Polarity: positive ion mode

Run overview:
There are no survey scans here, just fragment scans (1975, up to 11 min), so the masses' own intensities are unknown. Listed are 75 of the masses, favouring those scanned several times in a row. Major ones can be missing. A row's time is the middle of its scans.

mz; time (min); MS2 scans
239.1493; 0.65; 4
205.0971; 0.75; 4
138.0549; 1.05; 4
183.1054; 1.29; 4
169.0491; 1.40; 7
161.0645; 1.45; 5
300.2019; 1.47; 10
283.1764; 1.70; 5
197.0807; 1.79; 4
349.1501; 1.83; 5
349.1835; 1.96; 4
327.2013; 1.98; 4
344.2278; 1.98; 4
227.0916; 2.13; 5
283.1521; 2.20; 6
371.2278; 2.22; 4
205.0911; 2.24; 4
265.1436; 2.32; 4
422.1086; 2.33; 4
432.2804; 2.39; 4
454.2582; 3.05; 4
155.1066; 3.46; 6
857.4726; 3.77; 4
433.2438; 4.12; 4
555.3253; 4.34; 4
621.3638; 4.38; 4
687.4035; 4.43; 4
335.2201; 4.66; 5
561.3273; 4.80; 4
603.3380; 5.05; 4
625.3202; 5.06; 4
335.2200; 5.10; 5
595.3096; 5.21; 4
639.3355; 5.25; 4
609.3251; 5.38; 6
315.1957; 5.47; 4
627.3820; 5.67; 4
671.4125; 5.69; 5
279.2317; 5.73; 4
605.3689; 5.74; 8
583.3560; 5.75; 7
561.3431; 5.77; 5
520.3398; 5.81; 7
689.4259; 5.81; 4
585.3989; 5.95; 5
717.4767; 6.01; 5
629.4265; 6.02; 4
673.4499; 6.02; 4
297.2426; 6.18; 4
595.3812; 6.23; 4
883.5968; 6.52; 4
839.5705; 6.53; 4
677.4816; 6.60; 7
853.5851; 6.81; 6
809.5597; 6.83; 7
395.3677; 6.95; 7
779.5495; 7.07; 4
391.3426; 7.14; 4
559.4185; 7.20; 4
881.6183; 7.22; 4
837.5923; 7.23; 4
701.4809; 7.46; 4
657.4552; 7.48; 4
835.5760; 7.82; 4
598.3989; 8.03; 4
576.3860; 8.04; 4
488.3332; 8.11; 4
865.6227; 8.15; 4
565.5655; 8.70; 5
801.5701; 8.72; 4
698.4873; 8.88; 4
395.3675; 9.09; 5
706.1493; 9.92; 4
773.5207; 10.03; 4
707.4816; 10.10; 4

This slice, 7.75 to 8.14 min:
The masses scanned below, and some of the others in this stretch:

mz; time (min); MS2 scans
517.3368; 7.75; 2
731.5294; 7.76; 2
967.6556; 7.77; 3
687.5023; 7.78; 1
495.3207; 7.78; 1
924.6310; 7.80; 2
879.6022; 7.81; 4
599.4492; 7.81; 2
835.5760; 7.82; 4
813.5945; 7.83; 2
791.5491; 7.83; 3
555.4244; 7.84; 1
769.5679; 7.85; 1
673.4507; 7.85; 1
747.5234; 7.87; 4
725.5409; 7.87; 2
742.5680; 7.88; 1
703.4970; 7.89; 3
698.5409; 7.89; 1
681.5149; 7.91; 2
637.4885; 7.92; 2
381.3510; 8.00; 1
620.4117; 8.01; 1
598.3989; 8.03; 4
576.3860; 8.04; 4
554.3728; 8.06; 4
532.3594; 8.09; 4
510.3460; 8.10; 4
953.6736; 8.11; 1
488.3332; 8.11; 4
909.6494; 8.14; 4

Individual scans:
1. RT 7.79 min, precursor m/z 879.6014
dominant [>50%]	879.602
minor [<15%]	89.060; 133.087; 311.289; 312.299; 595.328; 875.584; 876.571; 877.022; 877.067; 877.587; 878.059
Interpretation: Ion formula probably C44H88NaO15+. This ion alone may not settle the call.

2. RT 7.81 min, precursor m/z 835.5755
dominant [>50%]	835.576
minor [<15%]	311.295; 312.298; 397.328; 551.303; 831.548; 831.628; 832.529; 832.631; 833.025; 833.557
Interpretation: Ion formula probably C42H84NaO14+. This ion alone may not settle the call.

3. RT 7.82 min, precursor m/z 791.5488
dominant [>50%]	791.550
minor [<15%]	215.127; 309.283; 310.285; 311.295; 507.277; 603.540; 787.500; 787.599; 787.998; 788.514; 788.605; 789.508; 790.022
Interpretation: Ion formula C40H80NaO13+; adduct and structure open. This ion alone may not settle the call.

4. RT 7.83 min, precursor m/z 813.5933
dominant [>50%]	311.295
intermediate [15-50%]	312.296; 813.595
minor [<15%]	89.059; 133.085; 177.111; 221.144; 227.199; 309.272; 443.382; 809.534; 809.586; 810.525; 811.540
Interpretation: Tentatively CCCCCCCCCCCCCCCCCC(=O)OCCOCCOCCOCCOCCOCCOCCOCCOCCOCCOCCOCCO or a related isomer (C42H84O14, [M+H]+). A better scan would help confirm this. Confidence 0.54.
Peak assignments:
- 813.595 = C42H85O14+ (precursor)
- 311.295 = C20H39O2+
- 133.085 = C6H13O3+
- 89.059 = C4H9O2+

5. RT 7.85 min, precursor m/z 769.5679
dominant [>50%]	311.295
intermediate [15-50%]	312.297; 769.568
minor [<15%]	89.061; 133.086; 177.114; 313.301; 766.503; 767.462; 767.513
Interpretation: C40H81O13+; most likely C40H80O13 as [M+H]+. No structure assigned. A better scan would help confirm this. Confidence 0.81.
Peak assignments:
- 769.568 = C40H81O13+ (precursor)
- 311.295 = C20H39O2+
- 89.061 = C4H9O2+
Candidates for C40H80O13 [M+H]+, with the chance of each:
- CCCCCCCCCCCCCCCCCC(=O)OCCOCCOCCOCCOCCOCCOCCOCCOCCOCCOCCO 0.38
- none of these 0.62

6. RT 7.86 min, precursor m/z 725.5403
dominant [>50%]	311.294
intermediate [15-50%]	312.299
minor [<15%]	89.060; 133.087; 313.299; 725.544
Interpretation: Ion formula probably C38H77O12+. This ion alone may not settle the call. Confidence 0.78.
Peak assignments:
- 725.544 = C38H77O12+ (precursor)
- 311.294 = C20H39O2+
- 133.087 = C6H13O3+
- 89.060 = C4H9O2+

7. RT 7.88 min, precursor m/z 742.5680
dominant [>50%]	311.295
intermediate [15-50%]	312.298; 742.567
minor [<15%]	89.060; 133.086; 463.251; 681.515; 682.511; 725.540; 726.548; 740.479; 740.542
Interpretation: Tentatively CCCCCCCCCCCCCCCCCC(=O)OCCOCCOCCOCCOCCOCCOCCOCCOCCOCCO or a related isomer (C38H76O12, [M+NH4]+). Confidence 0.66. Class: Fatty Acyls.
Peak assignments:
- 742.567 = C38H80NO12+ (precursor)
- 725.540 = C38H77O12+
- 681.515 = C36H73O11+
- 311.295 = C20H39O2+
- 133.086 = C6H13O3+
- 89.060 = C4H9O2+

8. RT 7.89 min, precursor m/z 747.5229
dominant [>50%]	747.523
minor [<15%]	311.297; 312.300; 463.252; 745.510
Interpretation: Elutes with scan 7, and the two masses fit one molecule, C38H76O12, as [M+NH4]+ there and [M+Na]+ here. The ion is then C38H76NaO12+.

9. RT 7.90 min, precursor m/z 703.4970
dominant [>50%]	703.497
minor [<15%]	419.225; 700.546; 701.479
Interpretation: C36H72NaO11+; most likely C36H72O11 as [M+Na]+. No structure assigned.

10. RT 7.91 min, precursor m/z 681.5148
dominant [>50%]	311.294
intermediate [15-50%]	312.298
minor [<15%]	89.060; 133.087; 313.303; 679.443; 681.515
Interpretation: Elutes with scan 9, and together they fit one molecule, C36H72O11, as [M+Na]+ there and [M+H]+ here. Tentatively CCCCCCCCCCCCCCCCCC(=O)OCCOCCOCCOCCOCCOCCOCCOCCOCCO or a related isomer (C36H72O11, [M+H]+). Confidence 0.67. Class: Fatty Acyls.
Peak assignments:
- 681.515 = C36H73O11+ (precursor)
- 311.294 = C20H39O2+
- 133.087 = C6H13O3+
- 89.060 = C4H9O2+

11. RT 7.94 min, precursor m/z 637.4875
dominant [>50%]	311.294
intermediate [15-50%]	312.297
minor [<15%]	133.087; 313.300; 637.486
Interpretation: Ion formula probably C34H69O10+. A better scan would help confirm this. Confidence 0.72.
Peak assignments:
- 637.486 = C34H69O10+ (precursor)
- 311.294 = C20H39O2+
Candidates for C34H68O10 [M+H]+, with the chance of each:
- CCCCCCCCCCCCCCCCCC(=O)OCCOCCOCCOCCOCCOCCOCCOCCO 0.25
- CC(C)CCCCCCCCCCCCCCC(=O)OCCOCCOCCOCCOCCOCCOCCOCCO 0.03
- none of these 0.72

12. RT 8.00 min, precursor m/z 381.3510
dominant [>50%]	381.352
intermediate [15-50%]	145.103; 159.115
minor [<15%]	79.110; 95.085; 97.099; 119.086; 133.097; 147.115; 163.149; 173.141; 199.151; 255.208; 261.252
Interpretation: Ion formula probably C28H45+.

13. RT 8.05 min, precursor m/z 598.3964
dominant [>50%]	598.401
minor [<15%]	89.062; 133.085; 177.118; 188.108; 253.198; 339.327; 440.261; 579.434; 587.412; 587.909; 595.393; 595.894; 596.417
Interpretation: No annotation.

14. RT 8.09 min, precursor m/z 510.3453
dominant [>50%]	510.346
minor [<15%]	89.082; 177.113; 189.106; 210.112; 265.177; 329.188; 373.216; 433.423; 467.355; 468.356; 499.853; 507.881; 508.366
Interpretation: Ion formula probably C25H54NO5P2+. A better scan would help confirm this.

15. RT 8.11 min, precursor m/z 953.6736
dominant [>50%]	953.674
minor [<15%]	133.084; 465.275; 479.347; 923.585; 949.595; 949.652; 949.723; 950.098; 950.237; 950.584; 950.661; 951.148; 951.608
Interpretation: Ion formula probably C48H98NaO16+. This ion alone may not settle the call.

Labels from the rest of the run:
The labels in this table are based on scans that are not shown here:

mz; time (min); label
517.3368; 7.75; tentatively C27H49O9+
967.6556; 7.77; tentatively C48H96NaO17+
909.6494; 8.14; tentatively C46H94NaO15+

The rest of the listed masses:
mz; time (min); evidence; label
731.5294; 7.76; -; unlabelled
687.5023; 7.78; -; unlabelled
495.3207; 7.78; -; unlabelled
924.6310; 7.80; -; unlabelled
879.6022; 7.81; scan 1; tentatively C44H88NaO15+
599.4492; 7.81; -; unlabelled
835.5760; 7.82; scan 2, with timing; probably [M+Na]+ of the molecule that gives 813.5945 (C42H84O14), usually a lab contaminant
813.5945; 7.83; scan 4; tentatively CCCCCCCCCCCCCCCCCC(=O)OCCOCCOCCOCCOCCOCCOCCOCCOCCOCCOCCOCCO or an isomer, C42H84O14 [M+H]+, usually a lab contaminant
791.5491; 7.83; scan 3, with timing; probably [M+Na]+ of the molecule that gives 769.5679 (C40H80O13)
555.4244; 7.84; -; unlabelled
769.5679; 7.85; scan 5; probably C40H80O13 [M+H]+
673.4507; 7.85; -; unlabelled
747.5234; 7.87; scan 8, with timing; probably [M+Na]+ of the molecule that gives 742.5680 (C38H76O12), usually a lab contaminant
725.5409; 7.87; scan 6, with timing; probably [M+H]+ of the molecule that gives 742.5680 (C38H76O12), usually a lab contaminant
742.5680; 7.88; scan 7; tentatively CCCCCCCCCCCCCCCCCC(=O)OCCOCCOCCOCCOCCOCCOCCOCCOCCOCCO or an isomer, C38H76O12 [M+NH4]+, usually a lab contaminant
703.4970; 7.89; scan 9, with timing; probably [M+Na]+ of the molecule that gives 681.5149 (C36H72O11), usually a lab contaminant
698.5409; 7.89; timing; probably [M+NH4]+ of the molecule that gives 681.5149 (C36H72O11), usually a lab contaminant
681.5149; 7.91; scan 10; tentatively CCCCCCCCCCCCCCCCCC(=O)OCCOCCOCCOCCOCCOCCOCCOCCOCCO or an isomer, C36H72O11 [M+H]+, usually a lab contaminant
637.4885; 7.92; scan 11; tentatively C34H69O10+
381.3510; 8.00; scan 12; tentatively C28H45+
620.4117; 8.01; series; probably a PEG-type polymer or detergent, in a series 44.026 Da apart in neutral mass
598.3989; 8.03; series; probably a PEG-type polymer or detergent, in a series 44.026 Da apart in neutral mass
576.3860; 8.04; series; probably a PEG-type polymer or detergent, in a series 44.026 Da apart in neutral mass
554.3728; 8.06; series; probably a PEG-type polymer or detergent, in a series 44.026 Da apart in neutral mass
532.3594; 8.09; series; probably a PEG-type polymer or detergent, in a series 44.026 Da apart in neutral mass
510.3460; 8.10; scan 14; tentatively C25H54NO5P2+, in a PEG-type series, so probably a contaminant
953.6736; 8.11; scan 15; tentatively C48H98NaO16+
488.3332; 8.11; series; probably a PEG-type polymer or detergent, in a series 44.026 Da apart in neutral mass

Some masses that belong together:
- At 7.83 min, 2 masses probably come from one molecule, tentatively CCCCCCCCCCCCCCCCCC(=O)OCCOCCOCCOCCOCCOCCOCCOCCOCCOCCOCCOCCO or an isomer (C42H84O14), usually a lab contaminant: 813.5945 [M+H]+ and 835.5760 [M+Na]+.
- At 7.85 min, 2 masses probably come from one molecule, C40H80O13: 769.5679 [M+H]+ and 791.5491 [M+Na]+.
- At 7.88 min, 3 masses probably come from one molecule, tentatively CCCCCCCCCCCCCCCCCC(=O)OCCOCCOCCOCCOCCOCCOCCOCCOCCOCCO or an isomer (C38H76O12), usually a lab contaminant: 742.5680 [M+NH4]+, 725.5409 [M+H]+ and 747.5234 [M+Na]+.
- At 7.91 min, 3 masses probably come from one molecule, tentatively CCCCCCCCCCCCCCCCCC(=O)OCCOCCOCCOCCOCCOCCOCCOCCOCCO or an isomer (C36H72O11), usually a lab contaminant: 681.5149 [M+H]+, 703.4970 [M+Na]+ and 698.5409 [M+NH4]+.